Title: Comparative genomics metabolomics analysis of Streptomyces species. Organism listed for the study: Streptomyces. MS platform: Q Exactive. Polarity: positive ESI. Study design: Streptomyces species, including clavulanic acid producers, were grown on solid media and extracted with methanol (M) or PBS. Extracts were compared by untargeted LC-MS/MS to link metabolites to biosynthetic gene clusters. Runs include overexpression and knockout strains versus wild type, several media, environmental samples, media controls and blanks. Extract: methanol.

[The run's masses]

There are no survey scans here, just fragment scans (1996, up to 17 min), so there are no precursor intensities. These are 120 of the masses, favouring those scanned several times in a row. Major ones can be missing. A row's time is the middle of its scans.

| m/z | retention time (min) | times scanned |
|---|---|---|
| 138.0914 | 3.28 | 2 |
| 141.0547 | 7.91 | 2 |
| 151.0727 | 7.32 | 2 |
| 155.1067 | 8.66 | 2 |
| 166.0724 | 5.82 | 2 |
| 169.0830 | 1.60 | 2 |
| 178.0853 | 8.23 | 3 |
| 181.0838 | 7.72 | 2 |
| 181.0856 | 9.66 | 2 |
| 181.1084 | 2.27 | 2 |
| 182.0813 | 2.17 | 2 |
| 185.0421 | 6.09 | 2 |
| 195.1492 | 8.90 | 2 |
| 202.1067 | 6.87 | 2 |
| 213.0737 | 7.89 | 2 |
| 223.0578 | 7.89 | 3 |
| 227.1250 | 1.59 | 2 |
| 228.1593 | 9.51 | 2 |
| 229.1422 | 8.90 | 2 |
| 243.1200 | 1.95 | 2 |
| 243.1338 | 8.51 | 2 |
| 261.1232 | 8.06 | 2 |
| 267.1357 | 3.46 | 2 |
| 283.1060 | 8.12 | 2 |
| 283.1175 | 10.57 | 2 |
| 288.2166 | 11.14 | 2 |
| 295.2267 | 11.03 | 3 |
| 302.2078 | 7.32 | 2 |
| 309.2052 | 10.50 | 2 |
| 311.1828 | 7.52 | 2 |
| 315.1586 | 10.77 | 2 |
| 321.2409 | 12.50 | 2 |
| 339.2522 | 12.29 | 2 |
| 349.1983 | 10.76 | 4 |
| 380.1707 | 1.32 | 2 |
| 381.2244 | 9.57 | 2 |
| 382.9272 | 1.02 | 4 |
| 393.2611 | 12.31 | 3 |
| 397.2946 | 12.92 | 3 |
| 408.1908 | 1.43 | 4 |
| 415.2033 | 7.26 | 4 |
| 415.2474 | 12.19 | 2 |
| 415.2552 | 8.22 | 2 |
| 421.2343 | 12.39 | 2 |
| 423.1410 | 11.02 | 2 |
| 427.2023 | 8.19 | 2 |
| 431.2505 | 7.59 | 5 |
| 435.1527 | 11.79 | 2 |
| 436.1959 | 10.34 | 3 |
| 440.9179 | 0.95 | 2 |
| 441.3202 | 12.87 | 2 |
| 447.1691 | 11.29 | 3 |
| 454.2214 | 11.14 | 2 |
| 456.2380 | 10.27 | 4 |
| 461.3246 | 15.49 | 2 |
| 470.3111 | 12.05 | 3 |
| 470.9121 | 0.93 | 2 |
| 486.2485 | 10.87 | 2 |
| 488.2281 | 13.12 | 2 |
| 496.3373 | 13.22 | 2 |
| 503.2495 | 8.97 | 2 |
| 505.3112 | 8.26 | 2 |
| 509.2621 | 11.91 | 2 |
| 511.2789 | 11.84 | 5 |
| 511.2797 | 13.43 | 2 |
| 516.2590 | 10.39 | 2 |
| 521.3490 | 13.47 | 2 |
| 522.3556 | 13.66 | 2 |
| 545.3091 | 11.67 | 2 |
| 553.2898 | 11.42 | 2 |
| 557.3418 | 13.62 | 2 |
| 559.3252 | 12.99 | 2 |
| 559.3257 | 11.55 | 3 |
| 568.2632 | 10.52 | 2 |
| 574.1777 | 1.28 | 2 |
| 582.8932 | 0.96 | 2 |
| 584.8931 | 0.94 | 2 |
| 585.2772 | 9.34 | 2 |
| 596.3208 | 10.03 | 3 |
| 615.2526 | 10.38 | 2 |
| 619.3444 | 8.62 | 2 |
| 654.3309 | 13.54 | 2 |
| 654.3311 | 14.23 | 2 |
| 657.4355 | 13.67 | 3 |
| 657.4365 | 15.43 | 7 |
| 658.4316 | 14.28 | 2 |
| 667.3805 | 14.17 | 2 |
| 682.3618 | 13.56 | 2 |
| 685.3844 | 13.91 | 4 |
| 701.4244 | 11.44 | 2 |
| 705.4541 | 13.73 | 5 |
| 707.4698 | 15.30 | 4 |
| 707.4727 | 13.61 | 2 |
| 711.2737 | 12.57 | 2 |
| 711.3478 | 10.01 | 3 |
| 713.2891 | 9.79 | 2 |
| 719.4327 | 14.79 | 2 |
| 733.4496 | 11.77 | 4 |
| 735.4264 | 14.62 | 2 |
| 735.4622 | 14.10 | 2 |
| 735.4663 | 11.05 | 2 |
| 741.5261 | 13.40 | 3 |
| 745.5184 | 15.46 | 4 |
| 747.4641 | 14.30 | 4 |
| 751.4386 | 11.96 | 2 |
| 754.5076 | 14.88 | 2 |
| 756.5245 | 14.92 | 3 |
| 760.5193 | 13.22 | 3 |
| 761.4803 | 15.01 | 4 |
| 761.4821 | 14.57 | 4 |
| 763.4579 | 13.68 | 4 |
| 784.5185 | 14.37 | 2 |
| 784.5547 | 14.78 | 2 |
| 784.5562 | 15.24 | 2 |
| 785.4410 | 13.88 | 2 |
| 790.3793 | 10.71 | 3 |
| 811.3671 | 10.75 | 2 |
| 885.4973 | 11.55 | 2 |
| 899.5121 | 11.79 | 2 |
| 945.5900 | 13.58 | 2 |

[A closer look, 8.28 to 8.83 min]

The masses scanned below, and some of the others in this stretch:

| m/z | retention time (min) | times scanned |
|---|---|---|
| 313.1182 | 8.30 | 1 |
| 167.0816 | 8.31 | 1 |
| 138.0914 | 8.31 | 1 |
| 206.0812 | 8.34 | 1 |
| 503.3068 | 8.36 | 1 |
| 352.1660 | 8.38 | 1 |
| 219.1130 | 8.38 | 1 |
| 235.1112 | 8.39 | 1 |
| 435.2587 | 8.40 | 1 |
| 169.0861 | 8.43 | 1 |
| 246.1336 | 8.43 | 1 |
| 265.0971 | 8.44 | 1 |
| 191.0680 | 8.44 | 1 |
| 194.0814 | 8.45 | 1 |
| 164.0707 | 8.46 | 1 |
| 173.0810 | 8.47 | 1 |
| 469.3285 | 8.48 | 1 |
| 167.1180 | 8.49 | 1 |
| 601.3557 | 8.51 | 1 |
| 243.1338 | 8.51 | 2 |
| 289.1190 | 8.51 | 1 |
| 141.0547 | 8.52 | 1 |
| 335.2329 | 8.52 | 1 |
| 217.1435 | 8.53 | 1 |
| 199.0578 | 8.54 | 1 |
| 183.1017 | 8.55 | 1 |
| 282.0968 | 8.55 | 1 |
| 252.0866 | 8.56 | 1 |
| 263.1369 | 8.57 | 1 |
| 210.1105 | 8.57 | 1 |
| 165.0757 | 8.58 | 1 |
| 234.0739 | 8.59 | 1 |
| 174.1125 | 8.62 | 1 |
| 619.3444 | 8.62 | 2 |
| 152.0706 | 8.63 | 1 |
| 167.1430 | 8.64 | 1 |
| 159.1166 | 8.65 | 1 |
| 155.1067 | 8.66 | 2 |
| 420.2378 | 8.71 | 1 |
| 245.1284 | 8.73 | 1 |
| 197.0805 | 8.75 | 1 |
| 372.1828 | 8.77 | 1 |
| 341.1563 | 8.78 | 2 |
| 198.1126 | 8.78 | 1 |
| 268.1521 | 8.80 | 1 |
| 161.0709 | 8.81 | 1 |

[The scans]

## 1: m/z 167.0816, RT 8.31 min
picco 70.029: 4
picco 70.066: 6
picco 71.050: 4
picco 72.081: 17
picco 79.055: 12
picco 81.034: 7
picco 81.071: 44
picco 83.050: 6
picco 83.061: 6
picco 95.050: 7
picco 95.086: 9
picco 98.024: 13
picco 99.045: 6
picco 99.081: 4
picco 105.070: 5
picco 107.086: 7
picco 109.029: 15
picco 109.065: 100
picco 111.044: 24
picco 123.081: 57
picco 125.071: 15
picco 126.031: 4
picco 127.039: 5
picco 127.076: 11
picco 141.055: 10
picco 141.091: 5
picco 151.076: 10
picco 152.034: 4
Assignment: Ion formula probably C8H11N2O2+.
Peak formulas, by exact mass:
- 127.076 C7H11O2+ (loss of CN2)
- 125.071 C6H9N2O+ (loss of C2H2O)
- 111.044 C6H7O2+ (loss of C2H4N2)
- 109.065 C7H9O+ (loss of CH2N2O)
- 109.029 C6H5O2+ (loss of C2H6N2)
- 99.045 C5H7O2+ (loss of C3H4N2)
- 98.024 C4H4NO2+ (loss of C4H7N)
- 95.086 C7H11+ (loss of CN2O2)
- 95.050 C6H7O+ (loss of C2H4N2O)
- 83.061 C4H7N2+ (loss of C4H4O2)
- 83.050 C5H7O+ (loss of C3H4N2O)
- 81.071 C6H9+ (loss of C2H2N2O2)
- 81.034 C5H5O+ (loss of C3H6N2O)
- 79.055 C6H7+ (loss of C2H4N2O2)
- 71.050 C4H7O+ (loss of C4H4N2O)
- 70.066 C4H8N+ (loss of C4H3NO2)
- 70.029 C3H4NO+ (loss of C5H7NO)

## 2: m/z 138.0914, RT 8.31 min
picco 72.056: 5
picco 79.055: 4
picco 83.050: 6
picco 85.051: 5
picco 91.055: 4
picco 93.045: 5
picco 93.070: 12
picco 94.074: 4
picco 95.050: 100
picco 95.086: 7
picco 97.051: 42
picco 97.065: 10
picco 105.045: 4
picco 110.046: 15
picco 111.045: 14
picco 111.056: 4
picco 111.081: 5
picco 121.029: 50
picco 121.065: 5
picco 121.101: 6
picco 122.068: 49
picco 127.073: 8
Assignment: Likely formula C8H11NO ([M+H]+, ion C8H12NO+).
Peak formulas, by exact mass:
- 121.065 C8H9O+ (loss of NH3)
- 111.081 C7H11O+ (loss of HCN)
- 97.065 C6H9O+ (loss of C2H3N)
- 95.086 C7H11+ (loss of HNCO)
- 95.050 C6H7O+ (loss of C2H5N)
- 93.070 C7H9+ (loss of CH3NO)
- 83.050 C5H7O+ (loss of C3H5N)
- 79.055 C6H7+ (loss of C2H5NO)

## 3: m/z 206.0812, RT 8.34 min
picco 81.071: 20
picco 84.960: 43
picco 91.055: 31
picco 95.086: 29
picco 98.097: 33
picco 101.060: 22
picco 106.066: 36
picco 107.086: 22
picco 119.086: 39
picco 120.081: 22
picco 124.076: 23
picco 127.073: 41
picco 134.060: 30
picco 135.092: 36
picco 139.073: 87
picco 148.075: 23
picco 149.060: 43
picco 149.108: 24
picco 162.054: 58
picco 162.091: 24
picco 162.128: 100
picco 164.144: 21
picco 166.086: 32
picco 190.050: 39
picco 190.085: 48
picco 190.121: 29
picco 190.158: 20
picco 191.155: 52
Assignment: Ion formula probably C11H12NO3+.

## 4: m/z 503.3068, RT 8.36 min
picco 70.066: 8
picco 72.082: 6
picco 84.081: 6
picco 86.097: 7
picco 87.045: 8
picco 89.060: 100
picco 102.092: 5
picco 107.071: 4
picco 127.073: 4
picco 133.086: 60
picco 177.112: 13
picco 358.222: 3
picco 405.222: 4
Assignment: [M+H]+ of C22H46O12, probably undecaethylene glycol, OCCOCCOCCOCCOCCOCCOCCOCCOCCOCCOCCO. Likely class: Organooxygen compounds.
Peak formulas, by exact mass:
- 177.112 C8H17O4+ (piece *CCOCCOCCOCCO)
- 133.086 C6H13O3+ (piece *CCOCCOCCO)
- 89.060 C4H9O2+ (piece *CCOCCO)
- 87.045 C4H7O2+
Candidates for C22H46O12 [M+H]+, with the chance of each:
- undecaethylene glycol, OCCOCCOCCOCCOCCOCCOCCOCCOCCOCCOCCO (82%)
- not listed (18%)

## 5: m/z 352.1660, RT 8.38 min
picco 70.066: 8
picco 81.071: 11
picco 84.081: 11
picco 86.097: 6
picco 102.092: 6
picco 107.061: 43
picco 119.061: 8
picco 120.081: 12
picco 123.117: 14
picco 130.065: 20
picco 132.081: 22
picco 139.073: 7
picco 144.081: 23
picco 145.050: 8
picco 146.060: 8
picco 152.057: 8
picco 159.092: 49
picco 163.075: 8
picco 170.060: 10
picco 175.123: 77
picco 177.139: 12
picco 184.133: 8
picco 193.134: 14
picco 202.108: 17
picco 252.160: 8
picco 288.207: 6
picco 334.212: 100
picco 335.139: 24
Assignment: The ion is C20H22N3O3+. Likely class: Carboxylic acids and derivatives.
Peak formulas, by exact mass:
- 335.139 C20H19N2O3+ (loss of NH3)
- 193.134 C11H17N2O+
- 177.139 C11H17N2+
- 175.123 C11H15N2+
- 170.060 C11H8NO+
- 163.075 C10H11O2+
- 159.092 C10H11N2+
- 146.060 C9H8NO+
- 144.081 C10H10N+
- 132.081 C9H10N+
- 130.065 C9H8N+
- 123.117 C9H15+
- 120.081 C8H10N+
- 119.061 C7H7N2+
- 107.061 C6H7N2+
- 102.092 C5H12NO+
- 86.097 C5H12N+
- 84.081 C5H10N+
- 81.071 C6H9+
- 70.066 C4H8N+

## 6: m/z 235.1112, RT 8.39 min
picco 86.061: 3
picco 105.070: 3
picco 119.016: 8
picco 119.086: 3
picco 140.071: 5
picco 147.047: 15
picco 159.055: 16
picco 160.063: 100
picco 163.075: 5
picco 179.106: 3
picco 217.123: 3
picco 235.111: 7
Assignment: The ion is C9H19N2O3S+. A better scan would help confirm this. Much of the strong signal is not assigned to this ion.

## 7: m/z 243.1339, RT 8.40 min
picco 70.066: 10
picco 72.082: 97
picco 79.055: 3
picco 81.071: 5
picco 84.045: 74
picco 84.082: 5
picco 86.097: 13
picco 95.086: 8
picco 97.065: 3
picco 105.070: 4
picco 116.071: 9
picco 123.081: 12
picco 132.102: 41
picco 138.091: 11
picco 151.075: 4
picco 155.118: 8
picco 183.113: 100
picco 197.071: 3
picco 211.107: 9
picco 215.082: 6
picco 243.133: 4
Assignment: The ion is C11H19N2O4+. Likely class: Carboxylic acids and derivatives.
Peak formulas, by exact mass:
- 243.133 precursor
- 211.107 C10H15N2O3+ (loss of CH4O)
- 183.113 C9H15N2O2+ (loss of C2H4O2)
- 155.118 C8H15N2O+ (loss of C3H4O3)
- 151.075 C9H11O2+ (loss of C2H8N2O2)
- 138.091 C8H12NO+
- 132.102 C6H14NO2+
- 123.081 C8H11O+
- 116.071 C5H10NO2+
- 105.070 C8H9+
- 95.086 C7H11+
- 86.097 C5H12N+
- 84.082 C5H10N+
- 84.045 C4H6NO+
- 81.071 C6H9+
- 72.082 C4H10N+
- 70.066 C4H8N+

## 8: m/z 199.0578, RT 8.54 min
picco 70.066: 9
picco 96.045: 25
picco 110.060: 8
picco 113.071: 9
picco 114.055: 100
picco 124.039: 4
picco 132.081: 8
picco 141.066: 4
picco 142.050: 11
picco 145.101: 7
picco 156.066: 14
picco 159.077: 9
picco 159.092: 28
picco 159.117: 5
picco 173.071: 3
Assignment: Small ions: 142.050 C6H8NO3+, 96.045 C5H6NO+. Formula: undetermined. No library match.

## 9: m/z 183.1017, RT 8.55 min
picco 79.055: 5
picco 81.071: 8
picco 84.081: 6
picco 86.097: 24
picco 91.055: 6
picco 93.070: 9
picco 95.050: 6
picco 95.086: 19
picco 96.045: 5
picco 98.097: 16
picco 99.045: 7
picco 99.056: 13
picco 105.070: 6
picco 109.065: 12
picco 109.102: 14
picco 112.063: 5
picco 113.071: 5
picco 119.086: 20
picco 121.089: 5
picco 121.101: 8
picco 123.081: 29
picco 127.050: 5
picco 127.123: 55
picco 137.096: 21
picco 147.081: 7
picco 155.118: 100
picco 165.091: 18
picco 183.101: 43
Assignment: Losses from the precursor: H2O to 165.091, CH2O2 to 137.096, C2H4O2 to 123.081, CH2O2 + H2O to 119.086. Small ions: 137.096 C9H13O+, 127.050 C5H7N2O2+, 123.081 C8H11O+, 121.101 C9H13+, 119.086 C9H11+, 109.102 C8H13+, 109.065 C7H9O+, 105.070 C8H9+, 99.045 C5H7O2+, 95.086 C7H11+, 95.050 C6H7O+, 93.070 C7H9+, 91.055 C7H7+, 81.071 C6H9+. Formula: undetermined. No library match.

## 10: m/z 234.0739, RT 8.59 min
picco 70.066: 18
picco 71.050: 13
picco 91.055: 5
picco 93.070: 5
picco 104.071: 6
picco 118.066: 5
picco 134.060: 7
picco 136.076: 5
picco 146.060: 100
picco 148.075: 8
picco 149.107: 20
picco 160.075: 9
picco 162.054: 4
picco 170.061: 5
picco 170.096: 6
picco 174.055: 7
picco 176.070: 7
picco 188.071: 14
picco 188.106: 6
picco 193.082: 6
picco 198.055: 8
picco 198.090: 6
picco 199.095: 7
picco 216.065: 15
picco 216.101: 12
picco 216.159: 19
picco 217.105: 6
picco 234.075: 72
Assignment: Likely formula C10H13NO4 ([M+Na]+, ion C10H13NNaO4+). A better scan would help confirm this.
Peak formulas, by exact mass:
- 234.075 precursor
- 176.070 C10H10NO2+
- 174.055 C10H8NO2+
- 162.054 C9H8NO2+
- 160.075 C10H10NO+
- 148.075 C9H10NO+ (loss of CH3NaO3)
- 146.060 C9H8NO+
- 136.076 C8H10NO+ (loss of C2H3NaO3)
- 134.060 C8H8NO+
- 118.066 C8H8N+
- 104.071 C4H10NO2+
- 93.070 C7H9+
- 91.055 C7H7+
- 71.050 C4H7O+
- 70.066 C4H8N+

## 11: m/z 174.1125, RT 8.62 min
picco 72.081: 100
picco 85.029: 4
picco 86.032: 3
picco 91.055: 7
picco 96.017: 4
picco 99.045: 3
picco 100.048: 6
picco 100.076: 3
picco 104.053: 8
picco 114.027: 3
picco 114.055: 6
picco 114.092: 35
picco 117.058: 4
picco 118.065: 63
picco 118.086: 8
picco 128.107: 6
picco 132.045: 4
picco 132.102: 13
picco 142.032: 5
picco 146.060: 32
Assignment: Likely formula C8H15NO3 ([M+H]+, ion C8H16NO3+). Likely class: Carboxylic acids and derivatives.
Peak formulas, by exact mass:
- 132.102 C6H14NO2+ (loss of C2H2O)
- 128.107 C7H14NO+ (loss of CH2O2)
- 118.086 C5H12NO2+ (loss of C3H4O)
- 114.092 C6H12NO+ (loss of C2H4O2)
- 114.055 C5H8NO2+ (loss of C3H8O)
- 91.055 C7H7+
- 72.081 C4H10N+

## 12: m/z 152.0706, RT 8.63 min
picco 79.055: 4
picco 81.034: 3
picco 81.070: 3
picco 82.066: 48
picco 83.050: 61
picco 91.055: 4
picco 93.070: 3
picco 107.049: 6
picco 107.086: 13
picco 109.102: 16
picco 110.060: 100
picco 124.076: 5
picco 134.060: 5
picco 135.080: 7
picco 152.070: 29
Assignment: The ion is C8H10NO2+.
Peak formulas, by exact mass:
- 152.070 precursor
- 134.060 C8H8NO+ (loss of H2O)
- 124.076 C7H10NO+ (loss of CO)
- 110.060 C6H8NO+ (loss of C2H2O)
- 107.049 C7H7O+ (loss of CH3NO)
- 91.055 C7H7+ (loss of CH3NO2)
- 83.050 C5H7O+ (loss of C3H3NO)
- 82.066 C5H8N+ (loss of C3H2O2)

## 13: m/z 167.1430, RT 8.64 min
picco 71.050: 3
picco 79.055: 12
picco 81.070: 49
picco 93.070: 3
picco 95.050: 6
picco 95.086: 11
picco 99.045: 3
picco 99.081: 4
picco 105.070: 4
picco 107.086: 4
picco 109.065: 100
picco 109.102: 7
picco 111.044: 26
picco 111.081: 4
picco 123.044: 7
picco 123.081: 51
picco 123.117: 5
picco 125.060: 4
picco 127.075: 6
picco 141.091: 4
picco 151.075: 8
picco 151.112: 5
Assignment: Likely formula C11H18O ([M+H]+, ion C11H19O+).
Peak formulas, by exact mass:
- 151.112 C10H15O+ (loss of CH4)
- 123.117 C9H15+ (loss of C2H4O)
- 123.081 C8H11O+ (loss of C3H8)
- 109.102 C8H13+ (loss of C3H6O)
- 109.065 C7H9O+ (loss of C4H10)
- 95.086 C7H11+ (loss of C4H8O)
- 95.050 C6H7O+ (loss of C5H12)
- 81.070 C6H9+ (loss of C5H10O)
- 79.055 C6H7+ (loss of C5H12O)
Candidates for C11H18O [M+H]+, with the chance of each:
- 2-(4-methylcyclohex-3-en-1-yl)but-3-en-2-ol, C=CC(C)(O)C1CC=C(C)CC1 (5%)
- 3-[(1S)-4-methylcyclohex-3-en-1-yl]but-2-en-1-ol, CC1=CCC(C(C)=CCO)CC1 (4%)
- Nopol, CC1(C)C2CC=C(CCO)C1C2 (4%)
- not listed (87%)

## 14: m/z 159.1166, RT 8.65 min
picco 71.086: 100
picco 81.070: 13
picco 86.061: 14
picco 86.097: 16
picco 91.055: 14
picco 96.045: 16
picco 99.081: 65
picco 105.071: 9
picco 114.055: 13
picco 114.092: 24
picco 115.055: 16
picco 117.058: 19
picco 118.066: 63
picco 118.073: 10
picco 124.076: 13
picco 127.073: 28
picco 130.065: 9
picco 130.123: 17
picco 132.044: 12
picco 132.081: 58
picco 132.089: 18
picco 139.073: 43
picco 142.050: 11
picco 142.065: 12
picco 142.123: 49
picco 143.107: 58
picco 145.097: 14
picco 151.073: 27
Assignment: Losses from the precursor: C5H8 to 91.055, C6H6 to 81.070. Small ions: 115.055 C9H7+, 105.071 C8H9+, 91.055 C7H7+, 81.070 C6H9+, 71.086 C5H11+. Formula: undetermined. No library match.

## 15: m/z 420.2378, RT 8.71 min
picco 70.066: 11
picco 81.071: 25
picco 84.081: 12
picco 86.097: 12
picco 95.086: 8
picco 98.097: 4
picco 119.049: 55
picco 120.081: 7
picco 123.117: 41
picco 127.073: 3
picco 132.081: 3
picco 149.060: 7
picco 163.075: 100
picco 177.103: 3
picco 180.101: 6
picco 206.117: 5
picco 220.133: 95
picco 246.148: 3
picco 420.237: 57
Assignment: Likely formula C23H33NO6 ([M+H]+, ion C23H34NO6+). Likely class: Benzene and substituted derivatives.
Peak formulas, by exact mass:
- 420.237 precursor
- 220.133 C13H18NO2+
- 206.117 C12H16NO2+
- 180.101 C10H14NO2+
- 163.075 C10H11O2+
- 149.060 C9H9O2+
- 123.117 C9H15+
- 120.081 C8H10N+
- 119.049 C8H7O+
- 95.086 C7H11+
- 86.097 C5H12N+
- 84.081 C5H10N+
- 81.071 C6H9+
- 70.066 C4H8N+
Candidates for C23H33NO6 [M+H]+, with the chance of each:
- Cc1ccc(C(=O)OCCN2C(C)(C)CC(OC(=O)CCC(=O)O)CC2(C)C)cc1 (in silico) (16%)
- not listed (84%)

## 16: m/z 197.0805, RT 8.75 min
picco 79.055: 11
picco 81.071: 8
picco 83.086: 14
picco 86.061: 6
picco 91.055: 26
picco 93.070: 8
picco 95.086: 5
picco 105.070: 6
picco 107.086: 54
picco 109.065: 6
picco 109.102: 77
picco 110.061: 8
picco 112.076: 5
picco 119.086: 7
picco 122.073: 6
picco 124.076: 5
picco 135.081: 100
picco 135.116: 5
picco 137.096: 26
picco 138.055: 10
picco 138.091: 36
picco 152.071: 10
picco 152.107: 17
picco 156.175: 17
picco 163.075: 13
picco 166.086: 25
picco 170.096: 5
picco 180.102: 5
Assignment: The ion is C10H13O4+.
Peak formulas, by exact mass:
- 135.081 C9H11O+ (loss of CH2O3)
- 119.086 C9H11+ (loss of CH2O4)
- 109.102 C8H13+ (loss of C2O4)
- 109.065 C7H9O+ (loss of C3H4O3)
- 107.086 C8H11+ (loss of C2H2O4)
- 105.070 C8H9+ (loss of C2H4O4)
- 95.086 C7H11+
- 93.070 C7H9+
- 91.055 C7H7+
- 83.086 C6H11+
- 81.071 C6H9+
- 79.055 C6H7+
Candidates for C10H12O4 [M+H]+, with the chance of each:
- Cantharidin, CC12C(=O)OC(=O)C1(C)C1CCC2O1 (21%)
- not listed (79%)

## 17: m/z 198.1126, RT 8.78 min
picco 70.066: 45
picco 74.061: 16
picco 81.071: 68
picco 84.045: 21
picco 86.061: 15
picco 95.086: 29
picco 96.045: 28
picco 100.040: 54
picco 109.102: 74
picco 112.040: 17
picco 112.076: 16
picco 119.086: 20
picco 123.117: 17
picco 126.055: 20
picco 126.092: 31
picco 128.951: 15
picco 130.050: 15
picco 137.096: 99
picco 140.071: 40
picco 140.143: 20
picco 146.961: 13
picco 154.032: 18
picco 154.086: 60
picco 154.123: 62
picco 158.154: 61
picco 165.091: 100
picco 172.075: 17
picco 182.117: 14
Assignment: The ion is C10H16NO3+.
Peak formulas, by exact mass:
- 154.123 C9H16NO+ (loss of CO2)
- 154.086 C8H12NO2+ (loss of C2H4O)
- 140.071 C7H10NO2+ (loss of C3H6O)
- 137.096 C9H13O+ (loss of CH3NO2)
- 130.050 C5H8NO3+ (loss of C5H8)
- 126.092 C7H12NO+ (loss of C3H4O2)
- 126.055 C6H8NO2+ (loss of C4H8O)
- 123.117 C9H15+ (loss of CHNO3)
- 119.086 C9H11+ (loss of CH5NO3)
- 112.076 C6H10NO+ (loss of C4H6O2)
- 112.040 C5H6NO2+ (loss of C5H10O)
- 109.102 C8H13+ (loss of C2H3NO3)
- 100.040 C4H6NO2+ (loss of C6H10O)
- 96.045 C5H6NO+
- 95.086 C7H11+
- 86.061 C4H8NO+
- 84.045 C4H6NO+
- 81.071 C6H9+
- 74.061 C3H8NO+
- 70.066 C4H8N+

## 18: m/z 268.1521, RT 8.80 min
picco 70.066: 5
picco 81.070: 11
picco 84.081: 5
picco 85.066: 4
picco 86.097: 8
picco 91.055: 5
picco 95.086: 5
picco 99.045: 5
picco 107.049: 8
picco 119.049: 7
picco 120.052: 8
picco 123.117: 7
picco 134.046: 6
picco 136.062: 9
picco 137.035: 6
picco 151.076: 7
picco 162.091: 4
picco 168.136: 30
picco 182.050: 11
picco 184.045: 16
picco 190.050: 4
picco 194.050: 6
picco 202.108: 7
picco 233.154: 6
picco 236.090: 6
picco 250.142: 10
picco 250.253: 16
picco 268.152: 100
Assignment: Losses from the precursor: H2O to 250.142. Small ions: 136.062 C5H6N5+, 123.117 C9H15+, 99.045 C5H7O2+, 95.086 C7H11+, 86.097 C5H12N+, 84.081 C5H10N+, 81.070 C6H9+. Formula: undetermined. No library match.

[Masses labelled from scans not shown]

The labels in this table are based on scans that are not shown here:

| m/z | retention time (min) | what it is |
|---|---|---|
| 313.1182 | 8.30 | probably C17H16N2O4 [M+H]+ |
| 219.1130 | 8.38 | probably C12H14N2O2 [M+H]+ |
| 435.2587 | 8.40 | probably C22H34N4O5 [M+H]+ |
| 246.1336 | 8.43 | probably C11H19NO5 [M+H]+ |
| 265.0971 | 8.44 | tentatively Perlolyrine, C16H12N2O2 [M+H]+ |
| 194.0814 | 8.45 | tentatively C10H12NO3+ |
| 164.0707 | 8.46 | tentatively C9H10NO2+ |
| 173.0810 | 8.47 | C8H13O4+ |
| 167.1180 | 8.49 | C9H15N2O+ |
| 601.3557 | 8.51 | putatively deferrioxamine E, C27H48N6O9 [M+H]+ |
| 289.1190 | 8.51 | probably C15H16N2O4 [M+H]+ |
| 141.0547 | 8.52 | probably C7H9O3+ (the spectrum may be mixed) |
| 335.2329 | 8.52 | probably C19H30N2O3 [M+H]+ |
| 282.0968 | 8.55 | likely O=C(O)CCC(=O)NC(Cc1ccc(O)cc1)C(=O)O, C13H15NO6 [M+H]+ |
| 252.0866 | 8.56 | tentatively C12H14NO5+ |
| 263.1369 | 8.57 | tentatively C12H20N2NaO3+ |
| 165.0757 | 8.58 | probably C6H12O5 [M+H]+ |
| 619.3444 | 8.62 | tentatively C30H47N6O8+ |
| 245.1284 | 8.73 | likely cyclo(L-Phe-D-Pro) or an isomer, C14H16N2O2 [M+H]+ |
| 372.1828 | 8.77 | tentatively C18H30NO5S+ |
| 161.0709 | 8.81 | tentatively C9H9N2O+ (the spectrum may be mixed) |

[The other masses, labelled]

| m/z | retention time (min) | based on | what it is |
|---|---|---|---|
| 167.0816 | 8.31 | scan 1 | tentatively C8H11N2O2+ |
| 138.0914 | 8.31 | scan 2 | probably C8H11NO [M+H]+ |
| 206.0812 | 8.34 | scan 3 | tentatively C11H12NO3+ |
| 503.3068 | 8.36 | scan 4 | likely undecaethylene glycol, C22H46O12 [M+H]+, usually a lab contaminant |
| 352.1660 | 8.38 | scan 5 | C20H22N3O3+ |
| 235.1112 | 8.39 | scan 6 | probably C9H19N2O3S+ (the spectrum may be mixed) |
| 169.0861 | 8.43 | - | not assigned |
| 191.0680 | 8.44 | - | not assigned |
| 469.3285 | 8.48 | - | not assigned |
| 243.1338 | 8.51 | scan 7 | C11H19N2O4+ |
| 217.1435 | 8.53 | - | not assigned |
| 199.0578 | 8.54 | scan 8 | not assigned |
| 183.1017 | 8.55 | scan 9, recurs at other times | not assigned (perhaps background, or a peak's tail) |
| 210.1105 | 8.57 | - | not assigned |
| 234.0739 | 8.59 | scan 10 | probably C10H13NO4 [M+Na]+ |
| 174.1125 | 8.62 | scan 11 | probably C8H15NO3 [M+H]+ |
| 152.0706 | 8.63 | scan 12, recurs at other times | C8H10NO2+ (perhaps background, or a peak's tail) |
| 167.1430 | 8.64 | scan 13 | probably C11H18O [M+H]+ |
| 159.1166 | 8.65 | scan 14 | not assigned |
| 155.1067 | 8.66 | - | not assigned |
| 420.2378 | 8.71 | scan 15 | probably C23H33NO6 [M+H]+ |
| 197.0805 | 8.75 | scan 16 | C10H13O4+ |
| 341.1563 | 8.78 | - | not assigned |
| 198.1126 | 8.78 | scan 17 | C10H16NO3+ |
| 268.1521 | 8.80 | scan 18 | not assigned |